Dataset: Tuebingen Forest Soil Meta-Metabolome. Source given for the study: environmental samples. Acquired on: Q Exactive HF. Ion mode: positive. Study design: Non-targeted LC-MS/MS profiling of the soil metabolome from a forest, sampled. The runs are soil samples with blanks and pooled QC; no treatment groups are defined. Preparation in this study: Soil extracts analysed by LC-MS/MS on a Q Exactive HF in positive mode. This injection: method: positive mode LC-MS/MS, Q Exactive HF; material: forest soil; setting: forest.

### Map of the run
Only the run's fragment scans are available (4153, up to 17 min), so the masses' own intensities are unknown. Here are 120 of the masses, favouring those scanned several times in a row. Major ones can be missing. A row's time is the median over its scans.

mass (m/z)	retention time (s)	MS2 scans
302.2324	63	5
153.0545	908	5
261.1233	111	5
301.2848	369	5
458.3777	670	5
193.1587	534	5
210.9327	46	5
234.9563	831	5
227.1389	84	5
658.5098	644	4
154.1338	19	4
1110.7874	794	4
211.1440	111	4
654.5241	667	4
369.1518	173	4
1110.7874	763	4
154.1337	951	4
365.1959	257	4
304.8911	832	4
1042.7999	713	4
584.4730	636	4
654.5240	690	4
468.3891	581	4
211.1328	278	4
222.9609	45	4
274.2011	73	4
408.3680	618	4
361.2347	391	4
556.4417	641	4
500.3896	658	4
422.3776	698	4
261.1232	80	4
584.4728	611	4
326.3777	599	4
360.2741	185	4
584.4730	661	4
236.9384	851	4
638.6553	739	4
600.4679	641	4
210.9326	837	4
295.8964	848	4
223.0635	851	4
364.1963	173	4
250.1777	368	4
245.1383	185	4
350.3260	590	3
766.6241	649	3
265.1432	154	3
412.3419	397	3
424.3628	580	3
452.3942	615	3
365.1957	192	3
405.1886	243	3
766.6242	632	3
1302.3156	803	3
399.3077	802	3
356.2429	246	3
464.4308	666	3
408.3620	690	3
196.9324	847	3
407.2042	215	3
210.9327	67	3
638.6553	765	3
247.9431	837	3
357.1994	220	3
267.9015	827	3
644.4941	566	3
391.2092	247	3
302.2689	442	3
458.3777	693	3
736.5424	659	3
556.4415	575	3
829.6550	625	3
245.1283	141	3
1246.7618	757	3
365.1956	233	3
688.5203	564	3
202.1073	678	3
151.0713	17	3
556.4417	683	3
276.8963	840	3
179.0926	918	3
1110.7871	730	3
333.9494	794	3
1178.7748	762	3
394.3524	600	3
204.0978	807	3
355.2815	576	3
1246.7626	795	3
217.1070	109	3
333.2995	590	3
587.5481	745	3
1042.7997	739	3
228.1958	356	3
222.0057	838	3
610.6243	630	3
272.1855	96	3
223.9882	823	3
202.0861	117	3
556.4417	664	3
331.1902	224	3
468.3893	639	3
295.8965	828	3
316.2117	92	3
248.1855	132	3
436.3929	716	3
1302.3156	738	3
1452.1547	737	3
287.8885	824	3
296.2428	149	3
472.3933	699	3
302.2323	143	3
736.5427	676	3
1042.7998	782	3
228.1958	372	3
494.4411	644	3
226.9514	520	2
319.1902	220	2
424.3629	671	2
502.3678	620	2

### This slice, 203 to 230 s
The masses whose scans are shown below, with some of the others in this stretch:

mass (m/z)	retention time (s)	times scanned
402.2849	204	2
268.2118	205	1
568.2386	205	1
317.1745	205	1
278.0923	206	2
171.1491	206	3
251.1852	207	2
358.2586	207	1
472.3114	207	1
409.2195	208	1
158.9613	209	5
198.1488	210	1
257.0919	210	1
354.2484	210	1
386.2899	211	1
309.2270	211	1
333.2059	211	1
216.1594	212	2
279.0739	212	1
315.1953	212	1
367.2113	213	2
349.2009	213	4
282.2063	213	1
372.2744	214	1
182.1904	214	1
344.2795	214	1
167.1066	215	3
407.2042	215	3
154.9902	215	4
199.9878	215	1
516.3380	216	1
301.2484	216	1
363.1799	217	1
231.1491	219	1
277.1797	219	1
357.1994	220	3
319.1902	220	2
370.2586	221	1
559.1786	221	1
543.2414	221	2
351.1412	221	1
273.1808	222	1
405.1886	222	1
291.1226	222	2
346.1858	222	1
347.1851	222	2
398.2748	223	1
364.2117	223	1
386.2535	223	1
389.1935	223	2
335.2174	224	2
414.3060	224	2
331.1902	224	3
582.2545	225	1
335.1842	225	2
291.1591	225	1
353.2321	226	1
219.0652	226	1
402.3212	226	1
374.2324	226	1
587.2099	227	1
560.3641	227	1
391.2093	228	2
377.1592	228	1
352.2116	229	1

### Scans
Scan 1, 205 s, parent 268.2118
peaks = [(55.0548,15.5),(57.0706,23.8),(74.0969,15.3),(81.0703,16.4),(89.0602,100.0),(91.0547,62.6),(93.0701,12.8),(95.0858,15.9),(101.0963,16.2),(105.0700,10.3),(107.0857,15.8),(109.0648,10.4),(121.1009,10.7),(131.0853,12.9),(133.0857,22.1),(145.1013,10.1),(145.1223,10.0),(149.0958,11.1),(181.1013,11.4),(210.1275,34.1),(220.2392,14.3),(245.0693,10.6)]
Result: Fragments with one fitting formula: 74.0969 C4H12N+, 55.0548 C4H7+. No confident formula. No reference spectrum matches.

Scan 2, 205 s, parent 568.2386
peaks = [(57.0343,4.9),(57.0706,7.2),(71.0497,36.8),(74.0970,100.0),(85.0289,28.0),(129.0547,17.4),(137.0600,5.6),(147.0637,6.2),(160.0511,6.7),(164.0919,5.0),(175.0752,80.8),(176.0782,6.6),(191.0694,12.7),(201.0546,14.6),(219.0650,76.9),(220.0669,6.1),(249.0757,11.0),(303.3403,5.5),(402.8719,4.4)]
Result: The ion is C27H38NO12+.
Peak assignments: 57.0343 C3H5O+; 57.0706 C4H9+; 71.0497 C4H7O+; 85.0289 C4H5O2+; 129.0547 C6H9O3+; 137.0600 C8H9O2+; 164.0919 C6H14NO4+; 175.0752 C11H11O2+; 201.0546 C12H9O3+; 219.0650 C12H11O4+; 249.0757 C13H13O5+

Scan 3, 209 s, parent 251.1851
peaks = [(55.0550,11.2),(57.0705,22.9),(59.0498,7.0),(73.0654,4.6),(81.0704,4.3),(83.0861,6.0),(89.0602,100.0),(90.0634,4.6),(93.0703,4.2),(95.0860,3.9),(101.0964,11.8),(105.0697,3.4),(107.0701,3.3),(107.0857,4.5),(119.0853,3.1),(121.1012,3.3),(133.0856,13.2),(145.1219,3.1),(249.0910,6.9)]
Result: [M+H]+ of C12H26O5. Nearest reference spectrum Tetraethyleneglycol monobutyl ether, CCCCOCCOCCOCCOCCO; the fit is partial, so an isomer is as likely.
Peak assignments: 55.0550 C4H7+; 57.0705 C4H9+; 59.0498 C3H7O+; 73.0654 C4H9O+; 83.0861 C6H11+; 89.0602 C4H9O2+; 101.0964 C6H13O+; 107.0701 C4H11O3+; 133.0856 C6H13O3+; 145.1219 C8H17O2+

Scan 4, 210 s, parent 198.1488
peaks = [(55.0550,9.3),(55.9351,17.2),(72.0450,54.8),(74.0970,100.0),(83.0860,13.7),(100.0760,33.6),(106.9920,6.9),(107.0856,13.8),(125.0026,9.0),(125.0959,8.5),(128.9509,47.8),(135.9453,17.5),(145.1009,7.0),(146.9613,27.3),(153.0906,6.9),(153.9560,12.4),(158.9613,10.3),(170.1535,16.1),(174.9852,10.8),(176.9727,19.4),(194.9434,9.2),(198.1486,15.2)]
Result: The ion is C11H20NO2+.
Peak assignments: 55.0550 C4H7+; 72.0450 C3H6NO+; 74.0970 C4H12N+; 83.0860 C6H11+; 100.0760 C5H10NO+; 107.0856 C8H11+; 125.0959 C8H13O+; 145.1009 C11H13+; 153.0906 C9H13O2+; 170.1535 C10H20NO+; 198.1486 C11H20NO2+ (precursor)

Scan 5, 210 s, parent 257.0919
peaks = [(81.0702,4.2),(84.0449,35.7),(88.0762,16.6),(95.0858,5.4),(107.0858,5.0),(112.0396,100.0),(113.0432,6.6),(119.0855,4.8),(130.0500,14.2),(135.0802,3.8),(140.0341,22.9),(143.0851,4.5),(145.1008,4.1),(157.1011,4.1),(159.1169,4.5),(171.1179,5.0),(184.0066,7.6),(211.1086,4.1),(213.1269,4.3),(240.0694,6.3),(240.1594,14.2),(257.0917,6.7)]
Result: Best ion formula, uncertain: C14H13N2O3+.
Peak assignments: 81.0702 C6H9+; 84.0449 C4H6NO+; 112.0396 C5H6NO2+; 130.0500 C5H8NO3+; 140.0341 C6H6NO3+; 143.0851 C11H11+; 145.1008 C11H13+; 157.1011 C12H13+; 257.0917 C14H13N2O3+ (precursor)

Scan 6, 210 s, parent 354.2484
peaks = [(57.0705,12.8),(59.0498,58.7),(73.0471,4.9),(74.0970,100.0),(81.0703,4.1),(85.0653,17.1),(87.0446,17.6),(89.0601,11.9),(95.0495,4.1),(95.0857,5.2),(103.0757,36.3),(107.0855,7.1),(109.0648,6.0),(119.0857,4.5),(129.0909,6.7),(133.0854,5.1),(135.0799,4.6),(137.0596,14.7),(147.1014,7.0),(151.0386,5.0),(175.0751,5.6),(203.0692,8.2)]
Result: The ion is C16H36NO7+.
Peak assignments: 57.0705 C4H9+; 59.0498 C3H7O+; 81.0703 C6H9+; 85.0653 C5H9O+; 87.0446 C4H7O2+; 89.0601 C4H9O2+; 95.0495 C6H7O+; 95.0857 C7H11+; 103.0757 C5H11O2+; 107.0855 C8H11+; 109.0648 C7H9O+; 119.0857 C9H11+; 129.0909 C7H13O2+; 133.0854 C6H13O3+; 135.0799 C9H11O+; 137.0596 C8H9O2+; 147.1014 C7H15O3+; 151.0386 C8H7O3+; 175.0751 C11H11O2+

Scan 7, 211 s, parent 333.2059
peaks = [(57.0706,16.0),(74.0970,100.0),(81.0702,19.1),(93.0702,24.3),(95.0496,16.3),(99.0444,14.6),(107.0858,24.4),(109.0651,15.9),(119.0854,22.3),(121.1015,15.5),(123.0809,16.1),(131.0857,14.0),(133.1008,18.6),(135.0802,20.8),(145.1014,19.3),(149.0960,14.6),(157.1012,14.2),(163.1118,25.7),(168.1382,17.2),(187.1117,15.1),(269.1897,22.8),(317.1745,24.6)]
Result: Likely formula C20H28O4 ([M+H]+, ion C20H29O4+).
Peak assignments: 57.0706 C4H9+; 81.0702 C6H9+; 93.0702 C7H9+; 95.0496 C6H7O+; 99.0444 C5H7O2+; 107.0858 C8H11+; 109.0651 C7H9O+; 119.0854 C9H11+; 121.1015 C9H13+; 123.0809 C8H11O+; 131.0857 C10H11+; 133.1008 C10H13+; 135.0802 C9H11O+; 145.1014 C11H13+; 149.0960 C10H13O+; 157.1012 C12H13+; 163.1118 C11H15O+; 187.1117 C13H15O+

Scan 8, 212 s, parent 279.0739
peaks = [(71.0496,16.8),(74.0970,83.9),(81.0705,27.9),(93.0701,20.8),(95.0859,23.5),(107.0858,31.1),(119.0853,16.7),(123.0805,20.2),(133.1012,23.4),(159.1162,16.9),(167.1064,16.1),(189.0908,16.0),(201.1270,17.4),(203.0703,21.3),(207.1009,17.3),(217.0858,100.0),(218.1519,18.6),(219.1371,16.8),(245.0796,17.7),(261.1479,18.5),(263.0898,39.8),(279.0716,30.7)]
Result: Best ion formula, uncertain: C14H12N2NaO3+. This ion alone may not settle the call.

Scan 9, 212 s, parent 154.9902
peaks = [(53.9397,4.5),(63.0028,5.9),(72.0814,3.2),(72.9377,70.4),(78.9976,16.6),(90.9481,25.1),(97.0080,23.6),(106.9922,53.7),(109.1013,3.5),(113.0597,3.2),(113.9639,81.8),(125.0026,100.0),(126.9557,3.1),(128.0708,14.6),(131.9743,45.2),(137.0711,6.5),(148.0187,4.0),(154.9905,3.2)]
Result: Reads as iron adduct ion (FeC4H7N2O+).

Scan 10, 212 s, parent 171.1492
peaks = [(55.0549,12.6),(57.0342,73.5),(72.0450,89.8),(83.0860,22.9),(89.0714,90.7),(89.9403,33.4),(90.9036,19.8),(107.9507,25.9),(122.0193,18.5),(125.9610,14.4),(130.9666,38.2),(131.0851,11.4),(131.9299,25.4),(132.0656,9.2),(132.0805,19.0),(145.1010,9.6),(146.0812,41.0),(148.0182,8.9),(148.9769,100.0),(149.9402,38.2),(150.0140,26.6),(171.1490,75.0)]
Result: Likely formula C9H18N2O ([M+H]+, ion C9H19N2O+). Some main peaks are unassigned, so the spectrum may be mixed.

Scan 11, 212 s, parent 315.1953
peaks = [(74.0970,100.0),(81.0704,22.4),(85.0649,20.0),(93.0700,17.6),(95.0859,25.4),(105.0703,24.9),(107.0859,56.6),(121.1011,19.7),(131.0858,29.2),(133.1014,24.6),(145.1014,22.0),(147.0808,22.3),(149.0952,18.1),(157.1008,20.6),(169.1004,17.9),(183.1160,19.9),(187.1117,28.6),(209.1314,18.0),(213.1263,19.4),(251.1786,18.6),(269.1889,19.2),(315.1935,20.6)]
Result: Elutes with scan 7, and the two masses fit one molecule, C20H28O4, as [M+H]+ there and [M+H-H2O]+ here. So this ion is probably C20H27O3+.
Peak assignments: 81.0704 C6H9+; 85.0649 C5H9O+; 93.0700 C7H9+; 95.0859 C7H11+; 105.0703 C8H9+; 107.0859 C8H11+; 121.1011 C9H13+; 131.0858 C10H11+; 133.1014 C10H13+; 145.1014 C11H13+; 147.0808 C10H11O+; 157.1008 C12H13+; 187.1117 C13H15O+; 315.1935 C20H27O3+ (precursor)

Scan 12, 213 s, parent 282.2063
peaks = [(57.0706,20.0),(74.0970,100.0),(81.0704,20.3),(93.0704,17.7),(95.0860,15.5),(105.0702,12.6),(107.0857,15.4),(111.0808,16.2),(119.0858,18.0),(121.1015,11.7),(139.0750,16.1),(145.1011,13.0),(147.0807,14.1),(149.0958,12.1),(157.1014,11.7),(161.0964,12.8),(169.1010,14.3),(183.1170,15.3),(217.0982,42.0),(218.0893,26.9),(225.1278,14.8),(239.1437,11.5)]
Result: The ion is C16H28NO3+. This scan alone may not settle the call.
Peak assignments: 57.0706 C4H9+; 81.0704 C6H9+; 93.0704 C7H9+; 95.0860 C7H11+; 105.0702 C8H9+; 107.0857 C8H11+; 111.0808 C7H11O+; 119.0858 C9H11+; 121.1015 C9H13+; 139.0750 C8H11O2+; 145.1011 C11H13+; 147.0807 C10H11O+; 149.0958 C10H13O+; 169.1010 C13H13+; 183.1170 C14H15+

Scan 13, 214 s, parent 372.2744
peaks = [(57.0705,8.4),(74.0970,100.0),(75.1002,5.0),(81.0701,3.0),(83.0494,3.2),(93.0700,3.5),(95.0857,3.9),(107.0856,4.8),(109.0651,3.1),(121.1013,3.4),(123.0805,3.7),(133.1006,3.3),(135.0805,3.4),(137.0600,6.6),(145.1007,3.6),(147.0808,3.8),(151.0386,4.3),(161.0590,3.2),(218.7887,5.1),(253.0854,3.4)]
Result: The ion is C20H38NO5+.
Peak assignments: 57.0705 C4H9+; 74.0970 C4H12N+; 107.0856 C8H11+; 137.0600 C8H9O2+; 151.0386 C8H7O3+

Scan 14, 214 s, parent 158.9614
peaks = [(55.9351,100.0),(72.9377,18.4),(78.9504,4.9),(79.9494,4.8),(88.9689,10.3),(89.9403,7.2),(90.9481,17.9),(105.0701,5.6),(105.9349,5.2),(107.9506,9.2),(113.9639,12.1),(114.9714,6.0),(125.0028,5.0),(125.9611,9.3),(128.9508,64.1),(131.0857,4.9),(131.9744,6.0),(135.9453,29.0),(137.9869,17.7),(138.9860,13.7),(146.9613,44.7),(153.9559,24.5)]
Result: Likely salt cluster ion.

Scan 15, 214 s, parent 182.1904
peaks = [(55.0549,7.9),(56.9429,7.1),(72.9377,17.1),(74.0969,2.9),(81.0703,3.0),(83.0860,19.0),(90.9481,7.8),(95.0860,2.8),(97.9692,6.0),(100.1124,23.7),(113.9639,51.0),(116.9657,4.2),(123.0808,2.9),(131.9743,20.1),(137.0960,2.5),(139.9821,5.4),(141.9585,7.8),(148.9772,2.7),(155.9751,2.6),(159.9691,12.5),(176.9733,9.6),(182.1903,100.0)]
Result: The ion is C12H24N+.

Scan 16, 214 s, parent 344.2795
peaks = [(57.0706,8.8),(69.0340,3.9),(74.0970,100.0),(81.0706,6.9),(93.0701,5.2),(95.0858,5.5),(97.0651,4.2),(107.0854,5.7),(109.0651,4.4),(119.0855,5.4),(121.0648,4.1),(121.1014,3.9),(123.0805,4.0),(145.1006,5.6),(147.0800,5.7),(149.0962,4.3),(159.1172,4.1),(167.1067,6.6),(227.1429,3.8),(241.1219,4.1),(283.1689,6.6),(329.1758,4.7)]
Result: Best ion formula, uncertain: C19H38NO4+.
Peak assignments: 57.0706 C4H9+; 74.0970 C4H12N+; 81.0706 C6H9+; 93.0701 C7H9+; 95.0858 C7H11+; 97.0651 C6H9O+; 107.0854 C8H11+; 109.0651 C7H9O+; 119.0855 C9H11+; 121.0648 C8H9O+; 145.1006 C11H13+; 147.0800 C10H11O+; 149.0962 C10H13O+; 159.1172 C12H15+; 167.1067 C10H15O2+

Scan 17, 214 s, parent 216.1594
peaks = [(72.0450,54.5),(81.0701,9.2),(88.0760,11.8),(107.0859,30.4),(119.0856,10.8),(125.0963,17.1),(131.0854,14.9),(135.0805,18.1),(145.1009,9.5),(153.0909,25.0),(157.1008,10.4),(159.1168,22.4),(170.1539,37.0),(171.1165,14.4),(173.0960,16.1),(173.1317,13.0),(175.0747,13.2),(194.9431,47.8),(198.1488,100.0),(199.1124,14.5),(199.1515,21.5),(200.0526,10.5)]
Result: Likely formula C11H21NO3 ([M+H]+, ion C11H22NO3+). Likely class: Fatty Acyls.
Candidates for C11H21NO3 [M+H]+, with the chance of each: CN(C)C(=O)CCCCCCCC(=O)O (in silico): 0.16; not listed: 0.84
Peak assignments: 72.0450 C3H6NO+; 81.0701 C6H9+; 88.0760 C4H10NO+; 107.0859 C8H11+; 119.0856 C9H11+; 125.0963 C8H13O+; 131.0854 C10H11+; 135.0805 C9H11O+; 145.1009 C11H13+; 153.0909 C9H13O2+; 170.1539 C10H20NO+; 198.1488 C11H20NO2+

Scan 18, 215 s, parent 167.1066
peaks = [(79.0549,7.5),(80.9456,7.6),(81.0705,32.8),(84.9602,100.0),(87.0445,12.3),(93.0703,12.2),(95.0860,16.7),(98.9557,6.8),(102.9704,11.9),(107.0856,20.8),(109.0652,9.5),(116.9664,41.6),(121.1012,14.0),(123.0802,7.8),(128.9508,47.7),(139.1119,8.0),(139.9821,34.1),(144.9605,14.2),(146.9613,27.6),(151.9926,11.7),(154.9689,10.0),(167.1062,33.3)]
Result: Likely formula C10H14O2 ([M+H]+, ion C10H15O2+). Some main peaks are unassigned, so the spectrum may be mixed.

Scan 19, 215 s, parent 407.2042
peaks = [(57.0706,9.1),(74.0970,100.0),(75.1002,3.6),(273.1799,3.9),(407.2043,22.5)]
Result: Likely formula C20H32O7 ([M+Na]+, ion C20H32NaO7+). Some main peaks are unassigned, so the spectrum may be mixed.

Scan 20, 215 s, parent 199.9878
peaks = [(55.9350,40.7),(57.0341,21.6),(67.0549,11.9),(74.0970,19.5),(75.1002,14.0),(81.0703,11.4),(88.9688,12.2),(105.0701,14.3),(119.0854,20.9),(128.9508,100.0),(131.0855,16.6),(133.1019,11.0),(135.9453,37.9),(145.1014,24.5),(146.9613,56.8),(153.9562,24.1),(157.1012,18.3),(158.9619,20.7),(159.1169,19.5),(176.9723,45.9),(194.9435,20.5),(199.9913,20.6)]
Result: Likely inorganic or metal-containing ion.

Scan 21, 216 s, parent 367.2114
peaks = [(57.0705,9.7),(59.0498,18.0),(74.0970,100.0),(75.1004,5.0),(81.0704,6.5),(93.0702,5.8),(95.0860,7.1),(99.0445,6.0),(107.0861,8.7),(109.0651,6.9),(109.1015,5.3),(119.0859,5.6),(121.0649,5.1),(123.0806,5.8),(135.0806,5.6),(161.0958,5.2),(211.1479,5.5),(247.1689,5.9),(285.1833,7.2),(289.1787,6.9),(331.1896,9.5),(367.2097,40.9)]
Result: Likely formula C20H30O6 ([M+H]+, ion C20H31O6+). Some main peaks are unassigned, so the spectrum may be mixed.

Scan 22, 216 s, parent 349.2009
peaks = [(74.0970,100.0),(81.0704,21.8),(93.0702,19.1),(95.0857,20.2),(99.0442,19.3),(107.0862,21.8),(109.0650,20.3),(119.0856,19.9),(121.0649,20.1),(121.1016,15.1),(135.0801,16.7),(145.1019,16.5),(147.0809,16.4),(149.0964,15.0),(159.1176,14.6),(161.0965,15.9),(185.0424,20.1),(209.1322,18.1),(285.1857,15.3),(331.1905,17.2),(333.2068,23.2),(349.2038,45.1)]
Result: Likely formula C20H28O5 ([M+H]+, ion C20H29O5+).
Candidates for C20H28O5 [M+H]+, with the chance of each: CC1=CC(OO)CC(C)=CC2OC(=O)C(C)=C2CCC2(C)OC2CC1: 0.06; CC(C)C12C=C3C(O)CC4C5(C)CCC(OC5=O)C4(C)C3(CC1)OO2: 0.05; not listed: 0.89
Peak assignments: 81.0704 C6H9+; 93.0702 C7H9+; 95.0857 C7H11+; 99.0442 C5H7O2+; 107.0862 C8H11+; 109.0650 C7H9O+; 119.0856 C9H11+; 121.0649 C8H9O+; 121.1016 C9H13+; 135.0801 C9H11O+; 145.1019 C11H13+; 147.0809 C10H11O+; 149.0964 C10H13O+; 159.1176 C12H15+; 161.0965 C11H13O+; 285.1857 C19H25O2+; 331.1905 C20H27O4+; 349.2038 C20H29O5+ (precursor)

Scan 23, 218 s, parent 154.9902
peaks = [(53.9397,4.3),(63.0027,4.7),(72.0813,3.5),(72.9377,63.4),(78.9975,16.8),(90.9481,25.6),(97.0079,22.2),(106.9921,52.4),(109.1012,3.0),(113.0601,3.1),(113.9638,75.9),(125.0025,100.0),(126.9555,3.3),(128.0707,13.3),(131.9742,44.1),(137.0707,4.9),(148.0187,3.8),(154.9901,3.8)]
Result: Reads as iron adduct ion (FeC4H7N2O+).

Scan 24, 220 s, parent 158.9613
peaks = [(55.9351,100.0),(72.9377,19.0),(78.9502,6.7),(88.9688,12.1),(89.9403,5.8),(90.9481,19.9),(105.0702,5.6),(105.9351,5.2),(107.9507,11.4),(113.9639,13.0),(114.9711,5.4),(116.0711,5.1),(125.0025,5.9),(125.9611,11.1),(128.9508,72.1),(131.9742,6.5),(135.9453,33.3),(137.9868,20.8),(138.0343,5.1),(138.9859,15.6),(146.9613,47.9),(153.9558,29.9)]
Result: Likely salt cluster ion.

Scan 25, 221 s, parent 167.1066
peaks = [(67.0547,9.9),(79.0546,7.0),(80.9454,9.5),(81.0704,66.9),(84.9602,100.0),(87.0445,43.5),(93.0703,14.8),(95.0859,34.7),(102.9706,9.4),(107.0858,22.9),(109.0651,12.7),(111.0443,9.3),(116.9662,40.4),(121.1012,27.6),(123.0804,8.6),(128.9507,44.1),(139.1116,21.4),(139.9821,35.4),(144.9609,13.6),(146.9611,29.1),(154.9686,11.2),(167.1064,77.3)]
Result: Likely formula C10H14O2 ([M+H]+, ion C10H15O2+).

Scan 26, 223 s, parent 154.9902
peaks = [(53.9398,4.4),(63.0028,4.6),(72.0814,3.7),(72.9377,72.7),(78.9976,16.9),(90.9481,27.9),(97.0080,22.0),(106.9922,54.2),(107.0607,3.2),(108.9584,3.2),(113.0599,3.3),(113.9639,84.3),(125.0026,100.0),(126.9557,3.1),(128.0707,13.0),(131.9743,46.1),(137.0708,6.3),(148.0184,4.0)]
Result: Reads as iron adduct ion (FeC4H7N2O+).

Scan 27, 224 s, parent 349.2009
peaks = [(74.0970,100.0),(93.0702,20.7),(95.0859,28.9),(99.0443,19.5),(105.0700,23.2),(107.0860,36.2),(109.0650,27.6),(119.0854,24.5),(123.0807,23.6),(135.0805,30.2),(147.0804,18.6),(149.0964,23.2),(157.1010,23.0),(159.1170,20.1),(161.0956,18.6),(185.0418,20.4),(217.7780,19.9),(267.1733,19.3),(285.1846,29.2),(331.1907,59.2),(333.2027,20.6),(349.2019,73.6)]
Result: Likely formula C20H28O5 ([M+H]+, ion C20H29O5+).
Peak assignments: 93.0702 C7H9+; 95.0859 C7H11+; 99.0443 C5H7O2+; 105.0700 C8H9+; 107.0860 C8H11+; 109.0650 C7H9O+; 119.0854 C9H11+; 123.0807 C8H11O+; 135.0805 C9H11O+; 147.0804 C10H11O+; 149.0964 C10H13O+; 157.1010 C12H13+; 159.1170 C12H15+; 161.0956 C11H13O+; 331.1907 C20H27O4+; 349.2019 C20H29O5+ (precursor)

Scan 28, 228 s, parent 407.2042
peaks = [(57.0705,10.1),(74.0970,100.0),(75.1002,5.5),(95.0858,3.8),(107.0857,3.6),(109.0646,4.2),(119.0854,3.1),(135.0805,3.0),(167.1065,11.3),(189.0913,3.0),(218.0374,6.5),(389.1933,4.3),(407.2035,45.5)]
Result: Likely formula C20H32O7 ([M+Na]+, ion C20H32NaO7+). Some main peaks are unassigned, so the spectrum may be mixed.

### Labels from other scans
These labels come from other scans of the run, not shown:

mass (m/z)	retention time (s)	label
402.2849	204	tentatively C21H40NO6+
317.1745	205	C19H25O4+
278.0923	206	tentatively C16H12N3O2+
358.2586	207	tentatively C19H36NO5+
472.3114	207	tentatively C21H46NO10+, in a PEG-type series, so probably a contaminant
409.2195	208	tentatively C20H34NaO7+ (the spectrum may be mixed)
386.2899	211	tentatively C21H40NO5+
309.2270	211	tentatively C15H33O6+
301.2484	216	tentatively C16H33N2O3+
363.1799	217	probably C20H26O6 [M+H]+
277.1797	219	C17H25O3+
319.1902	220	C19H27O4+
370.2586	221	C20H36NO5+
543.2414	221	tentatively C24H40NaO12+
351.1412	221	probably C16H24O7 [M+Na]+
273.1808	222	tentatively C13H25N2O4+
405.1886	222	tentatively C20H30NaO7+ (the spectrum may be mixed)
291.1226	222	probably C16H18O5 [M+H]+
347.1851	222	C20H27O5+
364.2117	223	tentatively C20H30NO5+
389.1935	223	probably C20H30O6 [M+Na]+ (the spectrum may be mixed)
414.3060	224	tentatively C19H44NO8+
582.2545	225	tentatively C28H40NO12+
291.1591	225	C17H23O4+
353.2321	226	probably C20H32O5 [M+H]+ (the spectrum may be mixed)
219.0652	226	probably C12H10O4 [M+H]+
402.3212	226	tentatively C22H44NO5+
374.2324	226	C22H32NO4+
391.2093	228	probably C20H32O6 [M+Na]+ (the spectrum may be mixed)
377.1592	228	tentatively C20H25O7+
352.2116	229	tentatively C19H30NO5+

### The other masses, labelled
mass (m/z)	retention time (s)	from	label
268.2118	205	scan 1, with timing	probably [M+NH4]+ of the molecule that gives 251.1852 (tentatively Tetraethyleneglycol monobutyl ether or an isomer), usually a lab contaminant
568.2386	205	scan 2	C27H38NO12+
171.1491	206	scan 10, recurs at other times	probably C9H18N2O [M+H]+ (the spectrum may be mixed) (perhaps background, or a peak's tail)
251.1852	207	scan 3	tentatively Tetraethyleneglycol monobutyl ether or an isomer, C12H26O5 [M+H]+, usually a lab contaminant
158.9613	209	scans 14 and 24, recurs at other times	probably a salt cluster ion (perhaps background, or a peak's tail)
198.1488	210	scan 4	C11H20NO2+
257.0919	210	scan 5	tentatively C14H13N2O3+
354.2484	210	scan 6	C16H36NO7+
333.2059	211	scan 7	probably C20H28O4 [M+H]+
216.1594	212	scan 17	probably C11H21NO3 [M+H]+
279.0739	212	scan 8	tentatively C14H12N2NaO3+
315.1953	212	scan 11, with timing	probably [M+H-H2O]+ of the molecule that gives 333.2059 (C20H28O4)
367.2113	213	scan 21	probably C20H30O6 [M+H]+ (the spectrum may be mixed)
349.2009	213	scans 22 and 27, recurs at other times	probably C20H28O5 [M+H]+ (perhaps background, or a peak's tail)
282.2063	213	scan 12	probably C16H28NO3+
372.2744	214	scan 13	C20H38NO5+
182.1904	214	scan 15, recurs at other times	probably C12H24N+ (perhaps background, or a peak's tail)
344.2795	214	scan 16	tentatively C19H38NO4+
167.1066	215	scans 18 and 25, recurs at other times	probably C10H14O2 [M+H]+ (the spectrum may be mixed) (perhaps background, or a peak's tail)
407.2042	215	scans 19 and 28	probably C20H32O7 [M+Na]+ (the spectrum may be mixed)
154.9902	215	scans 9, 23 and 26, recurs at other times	probably an iron adduct ion (perhaps background, or a peak's tail)
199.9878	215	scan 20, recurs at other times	probably an inorganic or metal-containing ion (perhaps background, or a peak's tail)
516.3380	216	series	probably an ethoxylated polymer, one of a series with steps of C2H4O
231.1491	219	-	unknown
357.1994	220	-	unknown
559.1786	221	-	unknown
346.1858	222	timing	probably [M+NH4]+ of the molecule that gives 351.1412 (C16H24O7)
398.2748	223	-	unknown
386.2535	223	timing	probably [M+NH4]+ of the molecule that gives 391.2093 (C20H32O6)
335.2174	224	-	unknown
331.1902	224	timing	probably [M+H-2H2O]+ of the molecule that gives 389.1935 (C20H30O6)
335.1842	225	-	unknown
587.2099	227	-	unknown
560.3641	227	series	probably an ethoxylated polymer, one of a series with steps of C2H4O

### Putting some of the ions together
- At 207 s, 2 masses probably come from one molecule, tentatively Tetraethyleneglycol monobutyl ether or an isomer (C12H26O5), usually a lab contaminant: 251.1852 [M+H]+ and 268.2118 [M+NH4]+.
- At 211 s, 2 masses probably come from one molecule, C20H28O4: 333.2059 [M+H]+ and 315.1953 [M+H-H2O]+.
- At 221 s, 2 masses probably come from one molecule, C16H24O7: 351.1412 [M+Na]+ and 346.1858 [M+NH4]+.
- At 223 s, 2 masses probably come from one molecule, C20H30O6: 389.1935 [M+Na]+ and 331.1902 [M+H-2H2O]+.
- At 228 s, 2 masses probably come from one molecule, C20H32O6: 391.2093 [M+Na]+ and 386.2535 [M+NH4]+.